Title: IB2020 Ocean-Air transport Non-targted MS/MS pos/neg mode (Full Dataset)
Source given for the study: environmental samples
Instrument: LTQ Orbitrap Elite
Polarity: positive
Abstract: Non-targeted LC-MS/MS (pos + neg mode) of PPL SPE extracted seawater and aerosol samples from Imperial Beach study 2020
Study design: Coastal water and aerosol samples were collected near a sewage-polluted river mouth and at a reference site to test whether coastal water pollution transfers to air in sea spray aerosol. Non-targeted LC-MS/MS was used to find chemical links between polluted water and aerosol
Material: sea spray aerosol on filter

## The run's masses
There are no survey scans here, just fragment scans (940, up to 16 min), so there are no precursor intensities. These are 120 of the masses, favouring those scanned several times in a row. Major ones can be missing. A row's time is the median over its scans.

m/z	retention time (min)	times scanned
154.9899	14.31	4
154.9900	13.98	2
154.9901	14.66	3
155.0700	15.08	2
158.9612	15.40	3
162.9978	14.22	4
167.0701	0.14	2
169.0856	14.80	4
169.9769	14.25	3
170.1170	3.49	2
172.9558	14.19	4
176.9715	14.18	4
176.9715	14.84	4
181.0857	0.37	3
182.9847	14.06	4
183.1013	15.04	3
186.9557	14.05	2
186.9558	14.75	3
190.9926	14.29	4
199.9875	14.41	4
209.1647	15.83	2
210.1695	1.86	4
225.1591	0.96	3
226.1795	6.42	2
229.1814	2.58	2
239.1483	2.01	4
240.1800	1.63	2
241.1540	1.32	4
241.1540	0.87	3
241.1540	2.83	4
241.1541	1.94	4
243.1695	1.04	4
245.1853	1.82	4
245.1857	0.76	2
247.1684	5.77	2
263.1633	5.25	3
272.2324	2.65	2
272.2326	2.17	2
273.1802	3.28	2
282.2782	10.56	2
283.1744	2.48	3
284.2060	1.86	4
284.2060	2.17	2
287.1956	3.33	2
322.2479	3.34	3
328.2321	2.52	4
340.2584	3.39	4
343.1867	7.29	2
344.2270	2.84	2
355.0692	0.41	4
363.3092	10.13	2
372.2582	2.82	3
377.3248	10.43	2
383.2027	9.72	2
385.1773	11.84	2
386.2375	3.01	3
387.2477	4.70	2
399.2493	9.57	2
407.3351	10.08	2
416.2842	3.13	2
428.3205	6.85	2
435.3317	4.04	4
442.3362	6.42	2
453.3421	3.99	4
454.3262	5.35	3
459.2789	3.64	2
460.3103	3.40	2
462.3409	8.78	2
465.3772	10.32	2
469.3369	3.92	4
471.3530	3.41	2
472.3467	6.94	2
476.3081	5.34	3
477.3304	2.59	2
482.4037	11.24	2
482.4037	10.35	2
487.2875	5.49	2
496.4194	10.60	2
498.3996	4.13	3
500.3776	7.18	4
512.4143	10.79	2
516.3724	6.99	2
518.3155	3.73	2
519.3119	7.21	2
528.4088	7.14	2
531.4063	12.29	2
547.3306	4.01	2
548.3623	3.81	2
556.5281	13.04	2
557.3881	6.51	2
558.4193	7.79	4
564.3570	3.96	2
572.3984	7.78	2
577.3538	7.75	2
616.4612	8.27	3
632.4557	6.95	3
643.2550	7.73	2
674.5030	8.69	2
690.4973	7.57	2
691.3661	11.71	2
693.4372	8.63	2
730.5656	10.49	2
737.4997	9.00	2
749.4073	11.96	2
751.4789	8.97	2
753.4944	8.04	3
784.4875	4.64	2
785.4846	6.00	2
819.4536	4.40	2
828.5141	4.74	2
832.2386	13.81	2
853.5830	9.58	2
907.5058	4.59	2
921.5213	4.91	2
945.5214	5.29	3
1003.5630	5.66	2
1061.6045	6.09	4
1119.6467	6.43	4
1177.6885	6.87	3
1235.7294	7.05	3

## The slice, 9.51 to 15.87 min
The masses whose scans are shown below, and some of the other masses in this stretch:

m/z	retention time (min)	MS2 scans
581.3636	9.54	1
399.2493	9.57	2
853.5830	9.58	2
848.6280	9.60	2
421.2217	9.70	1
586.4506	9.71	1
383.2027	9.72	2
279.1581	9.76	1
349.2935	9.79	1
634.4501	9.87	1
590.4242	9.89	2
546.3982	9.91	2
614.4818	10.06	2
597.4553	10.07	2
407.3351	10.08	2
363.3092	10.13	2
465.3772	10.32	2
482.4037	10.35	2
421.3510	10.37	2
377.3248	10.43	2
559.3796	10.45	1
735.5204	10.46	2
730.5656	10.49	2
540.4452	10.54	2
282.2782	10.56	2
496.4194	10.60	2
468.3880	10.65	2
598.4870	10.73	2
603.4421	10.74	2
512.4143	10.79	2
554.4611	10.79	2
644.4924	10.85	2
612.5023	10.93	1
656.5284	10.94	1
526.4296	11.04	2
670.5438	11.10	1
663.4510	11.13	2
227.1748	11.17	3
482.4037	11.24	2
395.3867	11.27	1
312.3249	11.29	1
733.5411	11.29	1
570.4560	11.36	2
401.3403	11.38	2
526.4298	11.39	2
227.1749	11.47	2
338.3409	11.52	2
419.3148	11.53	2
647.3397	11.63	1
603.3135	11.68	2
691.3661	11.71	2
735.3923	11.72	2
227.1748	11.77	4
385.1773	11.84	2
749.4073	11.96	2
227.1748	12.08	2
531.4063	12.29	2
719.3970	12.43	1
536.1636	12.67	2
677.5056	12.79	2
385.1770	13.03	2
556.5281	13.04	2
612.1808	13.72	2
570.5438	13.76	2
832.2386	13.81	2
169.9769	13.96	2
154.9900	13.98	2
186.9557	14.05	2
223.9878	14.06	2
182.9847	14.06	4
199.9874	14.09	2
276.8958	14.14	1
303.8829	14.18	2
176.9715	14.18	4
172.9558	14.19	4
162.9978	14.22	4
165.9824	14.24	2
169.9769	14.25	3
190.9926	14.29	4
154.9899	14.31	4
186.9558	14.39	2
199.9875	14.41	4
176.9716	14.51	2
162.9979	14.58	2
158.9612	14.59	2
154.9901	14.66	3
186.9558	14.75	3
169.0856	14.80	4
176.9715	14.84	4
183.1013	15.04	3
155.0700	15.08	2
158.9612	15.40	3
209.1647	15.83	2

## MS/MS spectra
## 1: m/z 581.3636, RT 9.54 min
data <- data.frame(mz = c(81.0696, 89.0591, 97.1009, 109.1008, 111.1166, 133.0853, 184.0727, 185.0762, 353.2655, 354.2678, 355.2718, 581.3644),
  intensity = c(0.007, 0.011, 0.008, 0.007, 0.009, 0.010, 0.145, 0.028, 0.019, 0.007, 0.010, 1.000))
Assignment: Small ions: 133.0853 C6H13O3+, 111.1166 C8H15+, 97.1009 C7H13+, 89.0591 C4H9O2+.

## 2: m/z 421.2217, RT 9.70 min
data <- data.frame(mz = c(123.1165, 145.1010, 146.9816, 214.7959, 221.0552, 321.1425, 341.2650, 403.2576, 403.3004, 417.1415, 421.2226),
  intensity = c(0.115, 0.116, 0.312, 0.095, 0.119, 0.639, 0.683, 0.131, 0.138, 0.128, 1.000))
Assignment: Composition C18H38NaO7S+; not identified further. This scan alone may not settle the call.

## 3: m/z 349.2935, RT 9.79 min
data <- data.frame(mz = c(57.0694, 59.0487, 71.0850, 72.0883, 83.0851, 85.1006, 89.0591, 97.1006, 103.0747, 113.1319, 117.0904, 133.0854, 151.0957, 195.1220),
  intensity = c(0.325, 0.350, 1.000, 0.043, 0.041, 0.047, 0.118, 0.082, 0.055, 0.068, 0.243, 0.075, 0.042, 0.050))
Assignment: Likely formula C19H40O5 ([M+H]+, ion C19H41O5+). Estimated probability 0.99. Class: Organooxygen compounds.
Annotated peaks: 195.1220 = C8H19O5+; 151.0957 = C6H15O4+; 117.0904 = C6H13O2+; 113.1319 = C8H17+; 103.0747 = C5H11O2+; 97.1006 = C7H13+; 85.1006 = C6H13+; 83.0851 = C6H11+; 71.0850 = C5H11+; 59.0487 = C3H7O+; 57.0694 = C4H9+

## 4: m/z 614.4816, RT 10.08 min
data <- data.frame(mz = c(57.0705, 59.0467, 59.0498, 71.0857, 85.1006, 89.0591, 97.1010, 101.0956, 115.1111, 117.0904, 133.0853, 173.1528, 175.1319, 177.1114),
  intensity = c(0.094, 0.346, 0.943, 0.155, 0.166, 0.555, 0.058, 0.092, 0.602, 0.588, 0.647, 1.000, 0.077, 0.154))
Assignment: Likely formula C31H64O10 ([M+NH4]+, ion C31H68NO10+). Estimated probability 0.97. Class: Organooxygen compounds.
Annotated peaks: 177.1114 = C8H17O4+; 175.1319 = C9H19O3+; 173.1528 = C10H21O2+; 133.0853 = C6H13O3+; 117.0904 = C6H13O2+; 115.1111 = C7H15O+; 101.0956 = C6H13O+; 97.1010 = C7H13+; 89.0591 = C4H9O2+; 85.1006 = C6H13+; 71.0857 = C5H11+; 59.0498 = C3H7O+; 57.0705 = C4H9+

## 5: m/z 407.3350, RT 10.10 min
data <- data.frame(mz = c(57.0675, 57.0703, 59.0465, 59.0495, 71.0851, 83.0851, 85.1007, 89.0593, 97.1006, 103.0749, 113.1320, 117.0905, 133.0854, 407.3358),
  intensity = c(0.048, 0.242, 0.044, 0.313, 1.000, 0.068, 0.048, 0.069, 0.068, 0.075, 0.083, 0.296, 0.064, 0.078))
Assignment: Likely formula C22H46O6 ([M+H]+, ion C22H47O6+). Estimated probability 0.97. Class: Organooxygen compounds.
Chance of each structure for C22H46O6 [M+H]+: Laureth-5, CCCCCCCCCCCCOCCOCCOCCOCCOCCO: 0.14; CCCCCCCCC(C)CCOCCOCCOCCOCCOCCO: 0.04; something else: 0.82
Annotated peaks: 407.3358 = C22H47O6+ (precursor); 117.0905 = C6H13O2+; 113.1320 = C8H17+; 103.0749 = C5H11O2+; 97.1006 = C7H13+; 85.1007 = C6H13+; 83.0851 = C6H11+; 71.0851 = C5H11+; 59.0495 = C3H7O+; 57.0703 = C4H9+

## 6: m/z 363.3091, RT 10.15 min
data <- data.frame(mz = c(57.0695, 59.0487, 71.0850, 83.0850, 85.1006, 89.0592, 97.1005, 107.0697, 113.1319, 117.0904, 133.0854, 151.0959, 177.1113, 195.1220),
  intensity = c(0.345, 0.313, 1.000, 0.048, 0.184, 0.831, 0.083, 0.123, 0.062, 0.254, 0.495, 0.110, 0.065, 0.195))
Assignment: Likely formula C20H42O5 ([M+H]+, ion C20H43O5+). Estimated probability 0.98. Class: Organooxygen compounds.
Chance of each structure for C20H42O5 [M+H]+: CCCCC(CC)COCC(C)OCC(C)OCC(C)OCC(C)O: 0.17; CCCCCCCCOCC(C)OCC(C)OCC(C)OCC(C)O: 0.14; 3,6,9,12-Tetraoxatetracosan-1-ol, CCCCCCCCCCCCOCCOCCOCCOCCO: 0.07; 2-[2-[2-(2-octoxypropoxy)propoxy]propoxy]propan-1-ol, CCCCCCCCOC(C)COC(C)COC(C)COC(C)CO: 0.04; CCCCC(CC)COC(C)COC(C)COC(C)COC(C)CO: 0.03; something else: 0.55
Annotated peaks: 195.1220 = C8H19O5+; 151.0959 = C6H15O4+; 117.0904 = C6H13O2+; 113.1319 = C8H17+; 107.0697 = C4H11O3+; 97.1005 = C7H13+; 85.1006 = C6H13+; 83.0850 = C6H11+; 71.0850 = C5H11+; 59.0487 = C3H7O+; 57.0695 = C4H9+

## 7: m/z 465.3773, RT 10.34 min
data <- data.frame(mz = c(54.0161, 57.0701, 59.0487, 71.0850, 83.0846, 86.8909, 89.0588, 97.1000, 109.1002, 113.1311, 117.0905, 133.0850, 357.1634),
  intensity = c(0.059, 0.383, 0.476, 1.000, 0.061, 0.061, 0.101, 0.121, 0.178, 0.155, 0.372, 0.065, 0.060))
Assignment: Likely formula C25H52O7 ([M+H]+, ion C25H53O7+). Estimated probability 0.87. Class: Organooxygen compounds.
Annotated peaks: 117.0905 = C6H13O2+; 113.1311 = C8H17+; 109.1002 = C8H13+; 97.1000 = C7H13+; 83.0846 = C6H11+; 71.0850 = C5H11+; 59.0487 = C3H7O+; 57.0701 = C4H9+

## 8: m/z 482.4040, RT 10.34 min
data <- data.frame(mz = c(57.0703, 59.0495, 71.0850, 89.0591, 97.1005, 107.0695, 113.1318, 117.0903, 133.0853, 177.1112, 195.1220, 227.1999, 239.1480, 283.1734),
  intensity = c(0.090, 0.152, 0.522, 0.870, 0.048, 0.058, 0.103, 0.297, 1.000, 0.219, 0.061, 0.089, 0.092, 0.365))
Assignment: Comes out with scan 7, and the two masses fit one molecule, C25H52O7, as [M+H]+ there and [M+NH4]+ here. So this ion is probably C25H56NO7+.
Annotated peaks: 283.1734 = C12H27O7+; 239.1480 = C10H23O6+; 227.1999 = C14H27O2+; 195.1220 = C8H19O5+; 117.0903 = C6H13O2+; 113.1318 = C8H17+; 107.0695 = C4H11O3+; 97.1005 = C7H13+; 71.0850 = C5H11+; 59.0495 = C3H7O+; 57.0703 = C4H9+

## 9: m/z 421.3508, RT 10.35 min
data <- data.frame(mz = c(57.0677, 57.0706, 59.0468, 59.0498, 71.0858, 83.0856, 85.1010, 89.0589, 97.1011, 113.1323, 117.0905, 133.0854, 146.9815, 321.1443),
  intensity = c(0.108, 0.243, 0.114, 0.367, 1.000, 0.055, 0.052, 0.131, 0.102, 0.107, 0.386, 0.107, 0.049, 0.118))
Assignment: Likely formula C23H48O6 ([M+H]+, ion C23H49O6+). Estimated probability 0.97. Class: Organooxygen compounds.
Chance of each structure for C23H48O6 [M+H]+: CCCCCCCCOCC(C)OCC(C)OCC(C)OCC(C)OCC(C)O (in silico): 0.06; CCCCCCCCOC(C)COC(C)COC(C)COC(C)COC(C)CO: 0.05; CCCCC(CC)COCC(C)OCC(C)OCC(C)OCC(C)OCC(C)O (in silico): 0.04; something else: 0.85
Annotated peaks: 117.0905 = C6H13O2+; 113.1323 = C8H17+; 97.1011 = C7H13+; 85.1010 = C6H13+; 83.0856 = C6H11+; 71.0858 = C5H11+; 59.0498 = C3H7O+; 57.0706 = C4H9+

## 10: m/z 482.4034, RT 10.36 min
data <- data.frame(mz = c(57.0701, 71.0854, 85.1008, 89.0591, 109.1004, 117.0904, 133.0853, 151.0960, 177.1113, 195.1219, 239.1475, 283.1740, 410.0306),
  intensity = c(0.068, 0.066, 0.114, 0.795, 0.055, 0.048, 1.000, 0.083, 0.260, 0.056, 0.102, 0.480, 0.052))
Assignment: Comes out with scan 7, and together they fit one molecule, C25H52O7, as [M+H]+ there and [M+NH4]+ here. So this ion is probably C25H56NO7+.
Chance of each structure for C25H52O7 [M+NH4]+: CCCCCCCCCCCCCOCCOCCOCCOCCOCCOCCO: 0.27; CCCCCCCCCCCC(C)OCCOCCOCCOCCOCCOCCO (in silico): 0.08; something else: 0.65
Annotated peaks: 283.1740 = C12H27O7+; 239.1475 = C10H23O6+; 195.1219 = C8H19O5+; 151.0960 = C6H15O4+; 117.0904 = C6H13O2+; 109.1004 = C8H13+; 85.1008 = C6H13+; 71.0854 = C5H11+; 57.0701 = C4H9+

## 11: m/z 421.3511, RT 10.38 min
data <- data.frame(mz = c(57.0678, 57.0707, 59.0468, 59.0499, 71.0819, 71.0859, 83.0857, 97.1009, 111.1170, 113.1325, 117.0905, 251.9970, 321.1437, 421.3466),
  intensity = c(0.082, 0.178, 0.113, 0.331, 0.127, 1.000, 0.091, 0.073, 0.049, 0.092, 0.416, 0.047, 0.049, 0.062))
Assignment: Best ion formula, uncertain: C23H49O6+. Estimated probability 0.70.
Chance of each structure for C23H48O6 [M+H]+: CCCCC(CC)COC(C)COC(C)COC(C)COC(C)COC(C)CO: 0.23; CCCCCCCCOC(C)COC(C)COC(C)COC(C)COC(C)CO: 0.17; CC(C)COCC(C)OCC(C)OCC(C)OCC(C)OCC(C)OCC(C)C: 0.05; 2-[2-[2-[2-(2-tridecoxyethoxy)ethoxy]ethoxy]ethoxy]ethanol, CCCCCCCCCCCCCOCCOCCOCCOCCOCCO: 0.04; something else: 0.51
Annotated peaks: 421.3466 = C23H49O6+ (precursor); 117.0905 = C6H13O2+; 113.1325 = C8H17+; 111.1170 = C8H15+; 97.1009 = C7H13+; 83.0857 = C6H11+; 71.0859 = C5H11+; 59.0499 = C3H7O+

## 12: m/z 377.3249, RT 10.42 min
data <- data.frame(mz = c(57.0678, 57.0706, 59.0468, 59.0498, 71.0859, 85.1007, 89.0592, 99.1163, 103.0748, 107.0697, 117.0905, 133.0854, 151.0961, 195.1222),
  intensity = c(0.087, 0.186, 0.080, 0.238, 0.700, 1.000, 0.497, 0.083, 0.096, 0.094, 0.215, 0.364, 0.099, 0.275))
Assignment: Tentatively 2-[2-[2-(2-tridecoxyethoxy)ethoxy]ethoxy]ethanol, CCCCCCCCCCCCCOCCOCCOCCOCCO or a related isomer (C21H44O5, [M+H]+). Estimated probability 0.51. Class: Organooxygen compounds.
Chance of each structure for C21H44O5 [M+H]+: 2-[2-[2-(2-tridecoxyethoxy)ethoxy]ethoxy]ethanol, CCCCCCCCCCCCCOCCOCCOCCOCCO: 0.35; something else: 0.65
Annotated peaks: 195.1222 = C8H19O5+; 151.0961 = C6H15O4+; 117.0905 = C6H13O2+; 107.0697 = C4H11O3+; 103.0748 = C5H11O2+; 99.1163 = C7H15+; 85.1007 = C6H13+; 71.0859 = C5H11+; 59.0498 = C3H7O+

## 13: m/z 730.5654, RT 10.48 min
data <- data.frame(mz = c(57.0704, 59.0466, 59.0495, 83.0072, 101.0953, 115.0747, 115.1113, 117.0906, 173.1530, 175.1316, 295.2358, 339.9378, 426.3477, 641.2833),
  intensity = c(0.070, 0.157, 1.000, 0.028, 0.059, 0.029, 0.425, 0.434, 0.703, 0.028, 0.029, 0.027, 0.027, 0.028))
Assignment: Tentatively CCCCOCC(C)OCC(C)OCC(C)OCC(C)OCC(C)OCC(C)OCC(C)OCC(C)OCC(C)OCC(C)OCC(C)O or a related isomer (C37H76O12, [M+NH4]+). Estimated probability 0.50. Class: Organooxygen compounds.
Chance of each structure for C37H76O12 [M+NH4]+: CCCCOCC(C)OCC(C)OCC(C)OCC(C)OCC(C)OCC(C)OCC(C)OCC(C)OCC(C)OCC(C)OCC(C)O: 0.34; CCCCOC(C)COC(C)COC(C)COC(C)COC(C)COC(C)COC(C)COC(C)COC(C)COC(C)COC(C)CO: 0.23; CCCCOCCCOCCCOCCCOCCCOCCCOCCCOCCCOCCCOCCCOCCCOCCCO: 0.04; something else: 0.39
Annotated peaks: 173.1530 = C10H21O2+; 117.0906 = C6H13O2+; 115.1113 = C7H15O+; 101.0953 = C6H13O+; 59.0495 = C3H7O+; 57.0704 = C4H9+

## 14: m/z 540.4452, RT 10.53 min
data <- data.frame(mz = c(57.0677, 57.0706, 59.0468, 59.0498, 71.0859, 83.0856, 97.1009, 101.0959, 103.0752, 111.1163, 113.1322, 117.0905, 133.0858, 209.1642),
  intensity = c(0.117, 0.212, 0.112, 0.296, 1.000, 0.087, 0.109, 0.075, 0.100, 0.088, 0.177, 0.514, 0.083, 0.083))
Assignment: Tentatively CCCCCCCCCCCCOCC(C)OCC(C)OCCOCCOCCOCCOCCO or a related isomer (C28H58O8, [M+NH4]+). Estimated probability 0.52. Class: Organooxygen compounds.
Annotated peaks: 117.0905 = C6H13O2+; 113.1322 = C8H17+; 111.1163 = C8H15+; 103.0752 = C5H11O2+; 101.0959 = C6H13O+; 97.1009 = C7H13+; 83.0856 = C6H11+; 71.0859 = C5H11+; 59.0498 = C3H7O+; 57.0706 = C4H9+

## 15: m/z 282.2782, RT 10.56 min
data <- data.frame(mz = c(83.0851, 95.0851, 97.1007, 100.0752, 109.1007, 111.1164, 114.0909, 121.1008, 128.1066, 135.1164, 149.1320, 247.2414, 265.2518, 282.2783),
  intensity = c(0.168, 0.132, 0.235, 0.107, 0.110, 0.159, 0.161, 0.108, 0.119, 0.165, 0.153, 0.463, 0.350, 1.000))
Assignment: A weak lead: FA 18:1 amide, C18H35NO, [M+H]+. Estimated probability 0.51.
Annotated peaks: 282.2783 = C18H36NO+ (precursor); 265.2518 = C18H33O+; 247.2414 = C18H31+; 149.1320 = C11H17+; 135.1164 = C10H15+; 128.1066 = C7H14NO+; 121.1008 = C9H13+; 114.0909 = C6H12NO+; 111.1164 = C8H15+; 109.1007 = C8H13+; 100.0752 = C5H10NO+; 97.1007 = C7H13+; 95.0851 = C7H11+; 83.0851 = C6H11+

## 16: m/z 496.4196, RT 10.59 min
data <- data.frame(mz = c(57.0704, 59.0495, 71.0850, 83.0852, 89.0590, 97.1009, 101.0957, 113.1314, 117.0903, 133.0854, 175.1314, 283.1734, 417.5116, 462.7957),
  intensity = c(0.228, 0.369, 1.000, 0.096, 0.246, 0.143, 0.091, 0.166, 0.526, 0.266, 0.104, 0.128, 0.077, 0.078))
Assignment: Likely formula C26H54O7 ([M+NH4]+, ion C26H58NO7+). Estimated probability 0.92. Class: Organooxygen compounds.
Chance of each structure for C26H54O7 [M+NH4]+: CCCCCCCCOCC(C)OCC(C)OCC(C)OCC(C)OCC(C)OCC(C)O (in silico): 0.14; CCCCC(CC)COCC(C)OCC(C)OCC(C)OCC(C)OCC(C)OCC(C)O (in silico): 0.06; CCCCCCCCOC(C)COC(C)COC(C)COC(C)COC(C)COC(C)CO: 0.04; something else: 0.76
Annotated peaks: 283.1734 = C12H27O7+; 175.1314 = C9H19O3+; 117.0903 = C6H13O2+; 113.1314 = C8H17+; 101.0957 = C6H13O+; 97.1009 = C7H13+; 83.0852 = C6H11+; 71.0850 = C5H11+; 59.0495 = C3H7O+; 57.0704 = C4H9+

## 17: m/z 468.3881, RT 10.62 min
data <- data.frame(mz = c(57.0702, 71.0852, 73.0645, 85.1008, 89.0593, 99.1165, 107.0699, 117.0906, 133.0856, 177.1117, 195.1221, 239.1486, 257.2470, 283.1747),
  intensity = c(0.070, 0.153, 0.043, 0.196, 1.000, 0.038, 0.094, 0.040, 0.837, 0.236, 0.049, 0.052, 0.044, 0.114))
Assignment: Likely formula C24H50O7 ([M+NH4]+, ion C24H54NO7+). Estimated probability 0.81. Class: Organooxygen compounds.
Chance of each structure for C24H50O7 [M+NH4]+: Hexaethylene glycol monododecyl ether, CCCCCCCCCCCCOCCOCCOCCOCCOCCOCCO: 0.38; CCCCCCCCCCC(C)OCCOCCOCCOCCOCCOCCO (in silico): 0.05; something else: 0.57
Annotated peaks: 283.1747 = C12H27O7+; 257.2470 = C16H33O2+; 239.1486 = C10H23O6+; 195.1221 = C8H19O5+; 107.0699 = C4H11O3+; 85.1008 = C6H13+; 73.0645 = C4H9O+; 71.0852 = C5H11+; 57.0702 = C4H9+

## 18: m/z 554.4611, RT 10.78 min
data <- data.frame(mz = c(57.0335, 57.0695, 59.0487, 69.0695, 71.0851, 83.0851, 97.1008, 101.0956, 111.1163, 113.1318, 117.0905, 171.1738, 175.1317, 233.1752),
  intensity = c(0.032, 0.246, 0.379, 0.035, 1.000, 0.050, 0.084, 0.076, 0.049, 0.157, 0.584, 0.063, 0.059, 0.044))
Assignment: Likely formula C29H60O8 ([M+NH4]+, ion C29H64NO8+). Estimated probability 0.99. Class: Organooxygen compounds.
Chance of each structure for C29H60O8 [M+NH4]+: CCCCCCCCOCC(C)OCC(C)OCC(C)OCC(C)OCC(C)OCC(C)OCC(C)O (in silico): 0.14; CCCCC(CC)COCC(C)OCC(C)OCC(C)OCC(C)OCC(C)OCC(C)OCC(C)O (in silico): 0.06; something else: 0.80
Annotated peaks: 175.1317 = C9H19O3+; 171.1738 = C11H23O+; 117.0905 = C6H13O2+; 113.1318 = C8H17+; 111.1163 = C8H15+; 101.0956 = C6H13O+; 97.1008 = C7H13+; 83.0851 = C6H11+; 71.0851 = C5H11+; 59.0487 = C3H7O+; 57.0695 = C4H9+

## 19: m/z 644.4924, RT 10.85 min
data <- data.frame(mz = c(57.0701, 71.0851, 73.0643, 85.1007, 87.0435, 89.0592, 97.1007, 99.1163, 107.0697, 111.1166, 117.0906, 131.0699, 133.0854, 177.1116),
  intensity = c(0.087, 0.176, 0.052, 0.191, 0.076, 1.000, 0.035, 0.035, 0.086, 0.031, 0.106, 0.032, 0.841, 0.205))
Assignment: Tentatively CCCCCCCCCCCCOCCOCCOCCOCCOCCOCCOCCOCCOCCOCCO or a related isomer (C32H66O11, [M+NH4]+). Estimated probability 0.52. Class: Organooxygen compounds.
Annotated peaks: 177.1116 = C8H17O4+; 133.0854 = C6H13O3+; 117.0906 = C6H13O2+; 107.0697 = C4H11O3+; 89.0592 = C4H9O2+; 87.0435 = C4H7O2+; 85.1007 = C6H13+; 73.0643 = C4H9O+; 71.0851 = C5H11+; 57.0701 = C4H9+

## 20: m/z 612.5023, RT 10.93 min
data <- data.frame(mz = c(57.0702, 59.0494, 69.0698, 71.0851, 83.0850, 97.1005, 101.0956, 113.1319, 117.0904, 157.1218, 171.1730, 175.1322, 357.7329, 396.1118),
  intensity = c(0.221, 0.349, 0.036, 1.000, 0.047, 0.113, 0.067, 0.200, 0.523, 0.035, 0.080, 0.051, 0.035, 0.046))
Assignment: Likely formula C32H66O9 ([M+NH4]+, ion C32H70NO9+). Estimated probability 0.96. Class: Organooxygen compounds.
Chance of each structure for C32H66O9 [M+NH4]+: CCCCCCCCOCC(C)OCC(C)OCC(C)OCC(C)OCC(C)OCC(C)OCC(C)OCC(C)O (in silico): 0.11; CCCCC(CC)COCC(C)OCC(C)OCC(C)OCC(C)OCC(C)OCC(C)OCC(C)OCC(C)O (in silico): 0.05; something else: 0.84
Annotated peaks: 175.1322 = C9H19O3+; 171.1730 = C11H23O+; 117.0904 = C6H13O2+; 113.1319 = C8H17+; 101.0956 = C6H13O+; 97.1005 = C7H13+; 83.0850 = C6H11+; 71.0851 = C5H11+; 59.0494 = C3H7O+; 57.0702 = C4H9+

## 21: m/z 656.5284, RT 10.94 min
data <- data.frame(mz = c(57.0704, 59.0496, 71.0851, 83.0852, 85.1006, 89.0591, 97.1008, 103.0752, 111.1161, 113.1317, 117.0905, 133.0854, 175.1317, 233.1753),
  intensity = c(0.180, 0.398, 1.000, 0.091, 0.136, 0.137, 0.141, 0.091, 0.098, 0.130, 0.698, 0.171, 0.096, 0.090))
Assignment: Likely formula C34H70O10 ([M+NH4]+, ion C34H74NO10+). Estimated probability 0.94. Class: Organooxygen compounds.
Annotated peaks: 175.1317 = C9H19O3+; 117.0905 = C6H13O2+; 113.1317 = C8H17+; 111.1161 = C8H15+; 103.0752 = C5H11O2+; 97.1008 = C7H13+; 85.1006 = C6H13+; 83.0852 = C6H11+; 71.0851 = C5H11+; 59.0496 = C3H7O+; 57.0704 = C4H9+

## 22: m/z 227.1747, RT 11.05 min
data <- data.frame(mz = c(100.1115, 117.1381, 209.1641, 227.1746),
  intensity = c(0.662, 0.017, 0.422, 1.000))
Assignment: [M+H]+ of C12H22N2O2; best candidate, uncertain: 1,8-diazacyclotetradecane-2,7-dione, O=C1CCCCC(=O)NCCCCCCN1. Estimated probability 0.65.
Chance of each structure for C12H22N2O2 [M+H]+: 1,8-diazacyclotetradecane-2,7-dione, O=C1CCCCC(=O)NCCCCCCN1: 0.65; something else: 0.35
Annotated peaks: 227.1746 = C12H23N2O2+ (precursor); 209.1641 = C12H21N2O+; 100.1115 = C6H14N+

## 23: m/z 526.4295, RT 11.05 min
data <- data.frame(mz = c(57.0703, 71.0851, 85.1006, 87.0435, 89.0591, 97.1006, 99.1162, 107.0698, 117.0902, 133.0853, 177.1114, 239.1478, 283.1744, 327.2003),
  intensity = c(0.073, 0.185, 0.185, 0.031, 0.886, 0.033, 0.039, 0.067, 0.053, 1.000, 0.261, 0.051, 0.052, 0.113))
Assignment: Tentatively CCCCCCCCCCCCCOCCOCCOCCOCCOCCOCCOCCO or a related isomer (C27H56O8, [M+NH4]+). Estimated probability 0.67. Class: Organooxygen compounds.
Annotated peaks: 327.2003 = C14H31O8+; 283.1744 = C12H27O7+; 239.1478 = C10H23O6+; 117.0902 = C6H13O2+; 107.0698 = C4H11O3+; 85.1006 = C6H13+; 71.0851 = C5H11+; 57.0703 = C4H9+

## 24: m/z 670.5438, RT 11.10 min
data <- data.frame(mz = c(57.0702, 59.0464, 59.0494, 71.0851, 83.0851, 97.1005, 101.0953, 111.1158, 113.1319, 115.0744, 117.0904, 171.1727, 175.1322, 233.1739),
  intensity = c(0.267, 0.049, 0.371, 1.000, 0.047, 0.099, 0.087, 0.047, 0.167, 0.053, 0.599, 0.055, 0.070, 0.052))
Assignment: Likely formula C35H72O10 ([M+NH4]+, ion C35H76NO10+). Estimated probability 0.95. Class: Organooxygen compounds.
Chance of each structure for C35H72O10 [M+NH4]+: CCCCCCCCOCC(C)OCC(C)OCC(C)OCC(C)OCC(C)OCC(C)OCC(C)OCC(C)OCC(C)O (in silico): 0.16; something else: 0.84
Annotated peaks: 233.1739 = C12H25O4+; 175.1322 = C9H19O3+; 171.1727 = C11H23O+; 117.0904 = C6H13O2+; 115.0744 = C6H11O2+; 113.1319 = C8H17+; 111.1158 = C8H15+; 101.0953 = C6H13O+; 97.1005 = C7H13+; 83.0851 = C6H11+; 71.0851 = C5H11+; 59.0494 = C3H7O+; 57.0702 = C4H9+

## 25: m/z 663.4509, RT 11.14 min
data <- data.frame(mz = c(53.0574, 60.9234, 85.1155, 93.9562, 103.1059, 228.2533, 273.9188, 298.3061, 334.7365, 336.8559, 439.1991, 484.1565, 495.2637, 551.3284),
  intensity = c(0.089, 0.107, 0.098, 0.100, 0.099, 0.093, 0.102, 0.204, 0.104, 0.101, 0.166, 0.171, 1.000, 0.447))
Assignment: [M+H]+ of C42H63O4P; best candidate, uncertain: Tris(2,4-di-tert-butylphenyl)phosphate, CC(C)(C)c1ccc(OP(=O)(Oc2ccc(C(C)(C)C)cc2C(C)(C)C)Oc2ccc(C(C)(C)C)cc2C(C)(C)C)c(C(C)(C)C)c1.

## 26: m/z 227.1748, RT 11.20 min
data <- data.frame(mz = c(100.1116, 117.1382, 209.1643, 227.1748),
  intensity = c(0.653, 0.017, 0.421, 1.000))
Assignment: [M+H]+ of C12H22N2O2; best candidate, uncertain: 1,8-diazacyclotetradecane-2,7-dione, O=C1CCCCC(=O)NCCCCCCN1. Estimated probability 0.65.
Chance of each structure for C12H22N2O2 [M+H]+: 1,8-diazacyclotetradecane-2,7-dione, O=C1CCCCC(=O)NCCCCCCN1: 0.65; something else: 0.35
Annotated peaks: 227.1748 = C12H23N2O2+ (precursor); 209.1643 = C12H21N2O+; 100.1116 = C6H14N+

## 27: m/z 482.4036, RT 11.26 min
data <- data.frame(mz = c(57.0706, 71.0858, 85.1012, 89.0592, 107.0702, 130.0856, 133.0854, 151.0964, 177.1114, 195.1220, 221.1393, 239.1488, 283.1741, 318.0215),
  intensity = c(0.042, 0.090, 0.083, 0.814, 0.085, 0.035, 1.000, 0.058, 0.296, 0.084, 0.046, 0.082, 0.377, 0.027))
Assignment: Likely formula C25H52O7 ([M+NH4]+, ion C25H56NO7+). Estimated probability 0.88. Class: Organooxygen compounds.
Chance of each structure for C25H52O7 [M+NH4]+: CCCCCCCCCCCCCOCCOCCOCCOCCOCCOCCO: 0.27; CCCCCCCCCCCC(C)OCCOCCOCCOCCOCCOCCO (in silico): 0.08; something else: 0.65
Annotated peaks: 283.1741 = C12H27O7+; 239.1488 = C10H23O6+; 195.1220 = C8H19O5+; 151.0964 = C6H15O4+; 107.0702 = C4H11O3+; 85.1012 = C6H13+; 71.0858 = C5H11+

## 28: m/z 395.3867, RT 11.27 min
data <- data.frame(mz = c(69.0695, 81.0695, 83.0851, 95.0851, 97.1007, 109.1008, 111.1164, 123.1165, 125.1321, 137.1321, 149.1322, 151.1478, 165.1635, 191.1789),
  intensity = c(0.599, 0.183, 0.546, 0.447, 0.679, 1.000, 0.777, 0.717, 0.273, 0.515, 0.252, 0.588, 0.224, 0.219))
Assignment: Likely formula C26H50O2 ([M+H]+, ion C26H51O2+). Estimated probability 0.81.
Annotated peaks: 191.1789 = C14H23+; 165.1635 = C12H21+; 151.1478 = C11H19+; 149.1322 = C11H17+; 137.1321 = C10H17+; 125.1321 = C9H17+; 123.1165 = C9H15+; 111.1164 = C8H15+; 109.1008 = C8H13+; 97.1007 = C7H13+; 95.0851 = C7H11+; 83.0851 = C6H11+; 81.0695 = C6H9+; 69.0695 = C5H9+

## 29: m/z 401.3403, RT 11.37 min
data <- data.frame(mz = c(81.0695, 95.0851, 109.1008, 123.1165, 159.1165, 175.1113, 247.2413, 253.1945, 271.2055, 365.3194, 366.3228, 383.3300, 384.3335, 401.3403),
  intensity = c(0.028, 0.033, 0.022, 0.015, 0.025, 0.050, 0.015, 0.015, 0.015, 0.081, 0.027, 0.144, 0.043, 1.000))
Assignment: Composition C27H45O2+; not identified further. Estimated probability 1.00. Class: Steroids and steroid derivatives.
Annotated peaks: 401.3403 = C27H45O2+ (precursor); 383.3300 = C27H43O+; 365.3194 = C27H41+; 247.2413 = C18H31+; 175.1113 = C12H15O+; 159.1165 = C12H15+; 123.1165 = C9H15+; 109.1008 = C8H13+; 95.0851 = C7H11+; 81.0695 = C6H9+

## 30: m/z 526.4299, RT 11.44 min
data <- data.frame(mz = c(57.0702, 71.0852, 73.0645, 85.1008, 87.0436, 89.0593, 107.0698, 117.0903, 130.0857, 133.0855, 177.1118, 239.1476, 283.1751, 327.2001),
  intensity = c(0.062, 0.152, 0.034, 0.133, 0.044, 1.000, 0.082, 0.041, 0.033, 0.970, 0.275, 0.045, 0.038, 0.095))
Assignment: Tentatively CCCCCCCCCCCCCOCCOCCOCCOCCOCCOCCOCCO or a related isomer (C27H56O8, [M+NH4]+). Estimated probability 0.68. Class: Organooxygen compounds.
Annotated peaks: 327.2001 = C14H31O8+; 239.1476 = C10H23O6+; 117.0903 = C6H13O2+; 107.0698 = C4H11O3+; 87.0436 = C4H7O2+; 85.1008 = C6H13+; 71.0852 = C5H11+; 57.0702 = C4H9+

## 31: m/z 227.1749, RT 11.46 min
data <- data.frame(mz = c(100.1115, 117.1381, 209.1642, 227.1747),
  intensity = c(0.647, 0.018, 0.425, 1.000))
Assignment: [M+H]+ of C12H22N2O2; best candidate, uncertain: 1,8-diazacyclotetradecane-2,7-dione, O=C1CCCCC(=O)NCCCCCCN1. Estimated probability 0.65.
Chance of each structure for C12H22N2O2 [M+H]+: 1,8-diazacyclotetradecane-2,7-dione, O=C1CCCCC(=O)NCCCCCCN1: 0.65; something else: 0.35
Annotated peaks: 227.1747 = C12H23N2O2+ (precursor); 209.1642 = C12H21N2O+; 100.1115 = C6H14N+

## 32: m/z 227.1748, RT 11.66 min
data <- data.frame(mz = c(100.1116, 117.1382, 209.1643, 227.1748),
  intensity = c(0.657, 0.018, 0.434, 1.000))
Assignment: [M+H]+ of C12H22N2O2; best candidate, uncertain: 1,8-diazacyclotetradecane-2,7-dione, O=C1CCCCC(=O)NCCCCCCN1. Estimated probability 0.65.
Chance of each structure for C12H22N2O2 [M+H]+: 1,8-diazacyclotetradecane-2,7-dione, O=C1CCCCC(=O)NCCCCCCN1: 0.65; something else: 0.35
Annotated peaks: 227.1748 = C12H23N2O2+ (precursor); 209.1643 = C12H21N2O+; 100.1116 = C6H14N+

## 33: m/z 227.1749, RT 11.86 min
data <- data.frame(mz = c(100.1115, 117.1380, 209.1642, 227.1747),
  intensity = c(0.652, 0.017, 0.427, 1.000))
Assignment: [M+H]+ of C12H22N2O2; best candidate, uncertain: 1,8-diazacyclotetradecane-2,7-dione, O=C1CCCCC(=O)NCCCCCCN1. Estimated probability 0.65.
Chance of each structure for C12H22N2O2 [M+H]+: 1,8-diazacyclotetradecane-2,7-dione, O=C1CCCCC(=O)NCCCCCCN1: 0.65; something else: 0.35
Annotated peaks: 227.1747 = C12H23N2O2+ (precursor); 209.1642 = C12H21N2O+; 100.1115 = C6H14N+

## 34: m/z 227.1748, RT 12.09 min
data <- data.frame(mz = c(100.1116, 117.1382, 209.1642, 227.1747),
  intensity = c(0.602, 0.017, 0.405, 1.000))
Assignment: [M+H]+ of C12H22N2O2; best candidate, uncertain: 1,8-diazacyclotetradecane-2,7-dione, O=C1CCCCC(=O)NCCCCCCN1. Estimated probability 0.65.
Chance of each structure for C12H22N2O2 [M+H]+: 1,8-diazacyclotetradecane-2,7-dione, O=C1CCCCC(=O)NCCCCCCN1: 0.65; something else: 0.35
Annotated peaks: 227.1747 = C12H23N2O2+ (precursor); 209.1642 = C12H21N2O+; 100.1116 = C6H14N+

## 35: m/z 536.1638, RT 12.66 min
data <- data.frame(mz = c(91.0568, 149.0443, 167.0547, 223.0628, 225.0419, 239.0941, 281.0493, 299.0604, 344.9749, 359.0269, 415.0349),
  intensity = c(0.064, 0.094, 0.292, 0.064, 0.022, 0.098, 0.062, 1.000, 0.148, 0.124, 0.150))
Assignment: Likely siloxane background ion. Estimated probability 0.95.

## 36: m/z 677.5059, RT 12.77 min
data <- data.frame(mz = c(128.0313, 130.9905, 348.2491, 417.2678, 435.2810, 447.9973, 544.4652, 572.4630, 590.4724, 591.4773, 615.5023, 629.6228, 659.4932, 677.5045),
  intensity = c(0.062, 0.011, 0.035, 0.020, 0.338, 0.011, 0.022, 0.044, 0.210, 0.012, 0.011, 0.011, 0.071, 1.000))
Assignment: Likely formula C37H70N2O7 ([M+Na]+, ion C37H70N2NaO7+). Estimated probability 0.96. Class: Carboxylic acids and derivatives.
Chance of each structure for C37H70N2O7 [M+Na]+: CC(C)CCCCCCCCCCCC(=O)OC(CCCCCCCCCCCC(C)C)CC(=O)NCC(=O)NC(CO)C(=O)O: 0.48; NAGlySer 15:0/17:0, CCCCCCCCCCCCCCC(=O)OC(CCCCCCCC)CCCCCCCC(=O)NCC(=O)NC(CO)C(=O)O: 0.07; CCCC(C)CCCCCCCCCC(CC(=O)NCC(=O)NC(CO)C(=O)O)OC(=O)CCCCCCCCCCCC(C)C: 0.05; something else: 0.40
Annotated peaks: 677.5045 = C37H70N2NaO7+ (precursor); 659.4932 = C37H68N2NaO6+; 590.4724 = C34H65NNaO5+; 572.4630 = C34H63NNaO4+; 435.2810 = C22H40N2NaO5+; 348.2491 = C19H35NNaO3+; 128.0313 = C3H7NNaO3+

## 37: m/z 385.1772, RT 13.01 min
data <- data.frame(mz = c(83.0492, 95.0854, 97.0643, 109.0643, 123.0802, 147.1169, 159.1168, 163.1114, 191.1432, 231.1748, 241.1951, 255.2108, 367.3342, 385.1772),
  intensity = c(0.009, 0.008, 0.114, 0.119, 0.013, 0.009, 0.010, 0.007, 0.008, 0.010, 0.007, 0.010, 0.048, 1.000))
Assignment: Small ions: 163.1114 C11H15O+, 123.0802 C8H11O+, 109.0643 C7H9O+, 97.0643 C6H9O+, 95.0854 C7H11+, 83.0492 C5H7O+.

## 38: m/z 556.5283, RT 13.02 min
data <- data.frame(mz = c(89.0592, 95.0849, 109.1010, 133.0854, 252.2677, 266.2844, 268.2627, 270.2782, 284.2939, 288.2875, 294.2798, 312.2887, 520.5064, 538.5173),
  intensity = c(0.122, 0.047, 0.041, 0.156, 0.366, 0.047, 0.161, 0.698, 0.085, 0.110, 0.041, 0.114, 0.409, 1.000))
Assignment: Likely formula C34H69NO4 ([M+H]+, ion C34H70NO4+). Estimated probability 0.96. Class: Sphingolipids.
Annotated peaks: 538.5173 = C34H68NO3+; 520.5064 = C34H66NO2+; 312.2887 = C19H38NO2+; 288.2875 = C17H38NO2+; 284.2939 = C18H38NO+; 270.2782 = C17H36NO+; 268.2627 = C17H34NO+; 252.2677 = C17H34N+; 109.1010 = C8H13+; 95.0849 = C7H11+

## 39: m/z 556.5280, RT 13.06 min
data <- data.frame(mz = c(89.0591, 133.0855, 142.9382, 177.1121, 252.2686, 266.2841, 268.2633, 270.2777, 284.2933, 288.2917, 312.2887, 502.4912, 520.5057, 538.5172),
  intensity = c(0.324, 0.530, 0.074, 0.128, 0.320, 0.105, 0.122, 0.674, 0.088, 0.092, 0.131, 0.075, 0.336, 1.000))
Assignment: A weak lead: Cer 34:0;O3, C34H69NO4, [M+H]+. Estimated probability 0.85.
Annotated peaks: 538.5172 = C34H68NO3+; 520.5057 = C34H66NO2+; 312.2887 = C19H38NO2+; 284.2933 = C18H38NO+; 270.2777 = C17H36NO+; 268.2633 = C17H34NO+; 266.2841 = C18H36N+

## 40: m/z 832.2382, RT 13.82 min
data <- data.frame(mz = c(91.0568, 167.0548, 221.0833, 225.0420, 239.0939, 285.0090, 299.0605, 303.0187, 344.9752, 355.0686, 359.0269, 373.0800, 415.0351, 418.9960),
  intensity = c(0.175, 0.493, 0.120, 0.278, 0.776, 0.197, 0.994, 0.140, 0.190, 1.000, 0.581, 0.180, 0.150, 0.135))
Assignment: Likely siloxane background ion. Estimated probability 0.95.

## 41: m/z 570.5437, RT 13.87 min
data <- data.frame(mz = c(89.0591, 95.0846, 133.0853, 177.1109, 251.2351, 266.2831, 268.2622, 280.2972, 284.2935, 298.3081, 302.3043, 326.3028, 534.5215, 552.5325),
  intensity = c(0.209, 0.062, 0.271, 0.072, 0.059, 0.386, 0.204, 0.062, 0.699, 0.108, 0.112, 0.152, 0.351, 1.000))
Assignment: Likely formula C35H71NO4 ([M+H]+, ion C35H72NO4+). Estimated probability 0.97.
Annotated peaks: 552.5325 = C35H70NO3+; 534.5215 = C35H68NO2+; 302.3043 = C18H40NO2+; 284.2935 = C18H38NO+; 268.2622 = C17H34NO+; 266.2831 = C18H36N+; 251.2351 = C17H31O+; 95.0846 = C7H11+

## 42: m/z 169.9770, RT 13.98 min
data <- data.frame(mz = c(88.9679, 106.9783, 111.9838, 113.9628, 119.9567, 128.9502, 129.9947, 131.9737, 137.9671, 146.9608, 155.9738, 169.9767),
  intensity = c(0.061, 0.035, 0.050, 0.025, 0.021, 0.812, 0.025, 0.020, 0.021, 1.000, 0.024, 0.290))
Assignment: Likely inorganic or metal-containing ion. Estimated probability 0.80.

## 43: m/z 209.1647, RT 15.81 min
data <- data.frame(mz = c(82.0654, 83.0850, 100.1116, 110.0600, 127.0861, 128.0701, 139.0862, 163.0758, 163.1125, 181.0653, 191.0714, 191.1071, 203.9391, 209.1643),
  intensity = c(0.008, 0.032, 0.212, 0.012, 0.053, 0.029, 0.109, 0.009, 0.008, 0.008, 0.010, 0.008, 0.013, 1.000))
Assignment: Likely formula C12H20N2O ([M+H]+, ion C12H21N2O+). Estimated probability 0.88.
Annotated peaks: 209.1643 = C12H21N2O+ (precursor); 139.0862 = C7H11N2O+; 127.0861 = C6H11N2O+; 110.0600 = C6H8NO+; 100.1116 = C6H14N+; 83.0850 = C6H11+

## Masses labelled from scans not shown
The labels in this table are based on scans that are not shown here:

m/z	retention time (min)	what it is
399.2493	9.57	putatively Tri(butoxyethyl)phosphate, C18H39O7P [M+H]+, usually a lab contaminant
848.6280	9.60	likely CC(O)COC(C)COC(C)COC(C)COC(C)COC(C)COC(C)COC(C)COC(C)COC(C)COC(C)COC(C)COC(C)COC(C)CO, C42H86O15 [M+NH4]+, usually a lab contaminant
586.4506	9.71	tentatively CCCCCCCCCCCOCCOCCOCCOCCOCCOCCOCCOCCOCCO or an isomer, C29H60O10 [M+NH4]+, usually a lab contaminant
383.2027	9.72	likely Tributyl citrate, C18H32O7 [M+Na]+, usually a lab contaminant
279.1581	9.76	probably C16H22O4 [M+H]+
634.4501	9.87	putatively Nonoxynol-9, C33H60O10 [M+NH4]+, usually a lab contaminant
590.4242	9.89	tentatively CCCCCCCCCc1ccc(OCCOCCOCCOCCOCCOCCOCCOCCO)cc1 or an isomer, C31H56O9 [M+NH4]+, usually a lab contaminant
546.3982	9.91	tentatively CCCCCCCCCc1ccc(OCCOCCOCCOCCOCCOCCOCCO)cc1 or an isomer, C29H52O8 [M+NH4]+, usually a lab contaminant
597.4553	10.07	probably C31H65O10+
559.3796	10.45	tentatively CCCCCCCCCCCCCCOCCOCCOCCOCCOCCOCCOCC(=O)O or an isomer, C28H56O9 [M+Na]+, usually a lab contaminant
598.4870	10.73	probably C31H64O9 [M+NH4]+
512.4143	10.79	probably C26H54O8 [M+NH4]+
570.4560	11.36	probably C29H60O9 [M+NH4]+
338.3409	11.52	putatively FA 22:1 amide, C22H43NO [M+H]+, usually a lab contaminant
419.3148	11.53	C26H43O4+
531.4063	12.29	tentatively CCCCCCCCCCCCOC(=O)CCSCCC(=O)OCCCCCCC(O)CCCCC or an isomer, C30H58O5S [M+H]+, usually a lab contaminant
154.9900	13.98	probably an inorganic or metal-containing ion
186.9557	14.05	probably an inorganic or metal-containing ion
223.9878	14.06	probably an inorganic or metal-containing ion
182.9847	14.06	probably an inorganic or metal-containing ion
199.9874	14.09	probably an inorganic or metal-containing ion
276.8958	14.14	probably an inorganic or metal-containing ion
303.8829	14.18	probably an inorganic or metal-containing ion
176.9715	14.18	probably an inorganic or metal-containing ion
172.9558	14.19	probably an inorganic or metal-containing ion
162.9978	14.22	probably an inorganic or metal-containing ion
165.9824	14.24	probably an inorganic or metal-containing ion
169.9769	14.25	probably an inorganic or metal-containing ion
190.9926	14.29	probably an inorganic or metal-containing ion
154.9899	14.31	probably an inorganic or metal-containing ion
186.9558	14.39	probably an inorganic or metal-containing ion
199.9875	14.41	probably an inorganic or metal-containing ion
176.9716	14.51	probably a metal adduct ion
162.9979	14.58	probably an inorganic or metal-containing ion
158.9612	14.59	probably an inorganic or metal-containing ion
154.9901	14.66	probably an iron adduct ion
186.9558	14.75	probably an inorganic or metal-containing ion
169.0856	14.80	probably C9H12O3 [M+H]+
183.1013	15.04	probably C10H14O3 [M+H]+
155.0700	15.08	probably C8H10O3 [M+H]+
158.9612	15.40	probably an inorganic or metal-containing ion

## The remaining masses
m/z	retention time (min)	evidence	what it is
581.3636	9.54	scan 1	unknown
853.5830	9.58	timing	probably [M+Na]+ of the molecule that gives 848.6280 (C42H86O15), usually a lab contaminant
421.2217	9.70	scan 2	probably C18H38NaO7S+
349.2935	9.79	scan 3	probably C19H40O5 [M+H]+
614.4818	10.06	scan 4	probably C31H64O10 [M+NH4]+
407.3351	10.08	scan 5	probably C22H46O6 [M+H]+
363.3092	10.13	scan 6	probably C20H42O5 [M+H]+
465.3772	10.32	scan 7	probably C25H52O7 [M+H]+
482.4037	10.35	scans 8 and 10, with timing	probably [M+NH4]+ of the molecule that gives 465.3772 (C25H52O7)
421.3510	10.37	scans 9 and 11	probably C23H48O6 [M+H]+
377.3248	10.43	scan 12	tentatively 2-[2-[2-(2-tridecoxyethoxy)ethoxy]ethoxy]ethanol or an isomer, C21H44O5 [M+H]+, usually a lab contaminant
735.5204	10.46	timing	probably [M+Na]+ of the molecule that gives 730.5656 (C37H76O12), usually a lab contaminant
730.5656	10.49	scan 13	tentatively CCCCOCC(C)OCC(C)OCC(C)OCC(C)OCC(C)OCC(C)OCC(C)OCC(C)OCC(C)OCC(C)OCC(C)O or an isomer, C37H76O12 [M+NH4]+, usually a lab contaminant
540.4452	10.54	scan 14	tentatively CCCCCCCCCCCCOCC(C)OCC(C)OCCOCCOCCOCCOCCO or an isomer, C28H58O8 [M+NH4]+, usually a lab contaminant
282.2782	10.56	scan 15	tentatively FA 18:1 amide, C18H35NO [M+H]+, usually a lab contaminant
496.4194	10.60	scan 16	probably C26H54O7 [M+NH4]+
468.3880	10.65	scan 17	probably C24H50O7 [M+NH4]+
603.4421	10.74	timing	probably [M+Na]+ of the molecule that gives 598.4870 (C31H64O9)
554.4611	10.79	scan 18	probably C29H60O8 [M+NH4]+
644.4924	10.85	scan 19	tentatively CCCCCCCCCCCCOCCOCCOCCOCCOCCOCCOCCOCCOCCOCCO or an isomer, C32H66O11 [M+NH4]+, usually a lab contaminant
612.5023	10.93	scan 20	probably C32H66O9 [M+NH4]+
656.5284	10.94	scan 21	probably C34H70O10 [M+NH4]+
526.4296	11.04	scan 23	tentatively CCCCCCCCCCCCCOCCOCCOCCOCCOCCOCCOCCO or an isomer, C27H56O8 [M+NH4]+, usually a lab contaminant
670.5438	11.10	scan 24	probably C35H72O10 [M+NH4]+
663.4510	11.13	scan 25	tentatively Tris(2,4-di-tert-butylphenyl)phosphate, C42H63O4P [M+H]+, usually a lab contaminant
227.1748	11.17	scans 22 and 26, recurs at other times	tentatively 1,8-diazacyclotetradecane-2,7-dione, C12H22N2O2 [M+H]+, usually a lab contaminant (perhaps background, or a peak's tail)
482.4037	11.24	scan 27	probably C25H52O7 [M+NH4]+
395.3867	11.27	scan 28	probably C26H50O2 [M+H]+
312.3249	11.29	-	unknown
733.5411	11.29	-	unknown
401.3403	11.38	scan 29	C27H45O2+
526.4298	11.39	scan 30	tentatively CCCCCCCCCCCCCOCCOCCOCCOCCOCCOCCOCCO or an isomer, C27H56O8 [M+NH4]+, usually a lab contaminant
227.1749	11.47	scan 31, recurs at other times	tentatively 1,8-diazacyclotetradecane-2,7-dione, C12H22N2O2 [M+H]+, usually a lab contaminant (perhaps background, or a peak's tail)
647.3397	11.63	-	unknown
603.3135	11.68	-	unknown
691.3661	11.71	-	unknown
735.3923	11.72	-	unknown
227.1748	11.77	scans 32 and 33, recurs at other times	tentatively 1,8-diazacyclotetradecane-2,7-dione, C12H22N2O2 [M+H]+, usually a lab contaminant (perhaps background, or a peak's tail)
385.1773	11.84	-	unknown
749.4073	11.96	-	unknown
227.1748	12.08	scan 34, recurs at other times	tentatively 1,8-diazacyclotetradecane-2,7-dione, C12H22N2O2 [M+H]+, usually a lab contaminant (perhaps background, or a peak's tail)
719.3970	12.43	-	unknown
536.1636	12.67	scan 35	probably a siloxane background ion
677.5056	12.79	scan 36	probably C37H70N2O7 [M+Na]+
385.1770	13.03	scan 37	unknown
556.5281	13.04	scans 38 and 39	tentatively Cer 34:0;O3, C34H69NO4 [M+H]+
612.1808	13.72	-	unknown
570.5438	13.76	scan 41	probably C35H71NO4 [M+H]+
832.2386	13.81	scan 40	probably a siloxane background ion
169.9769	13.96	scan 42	probably an inorganic or metal-containing ion
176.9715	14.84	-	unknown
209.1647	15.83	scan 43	probably C12H20N2O [M+H]+

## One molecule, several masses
- At 9.60 min, 2 masses probably come from one molecule, likely CC(O)COC(C)COC(C)COC(C)COC(C)COC(C)COC(C)COC(C)COC(C)COC(C)COC(C)COC(C)COC(C)COC(C)CO (C42H86O15), usually a lab contaminant: 848.6280 [M+NH4]+ and 853.5830 [M+Na]+.
- At 10.32 min, 2 masses probably come from one molecule, C25H52O7: 465.3772 [M+H]+ and 482.4037 [M+NH4]+.
- At 10.49 min, 2 masses probably come from one molecule, tentatively CCCCOCC(C)OCC(C)OCC(C)OCC(C)OCC(C)OCC(C)OCC(C)OCC(C)OCC(C)OCC(C)OCC(C)O or an isomer (C37H76O12), usually a lab contaminant: 730.5656 [M+NH4]+ and 735.5204 [M+Na]+.
- At 10.73 min, 2 masses probably come from one molecule, C31H64O9: 598.4870 [M+NH4]+ and 603.4421 [M+Na]+.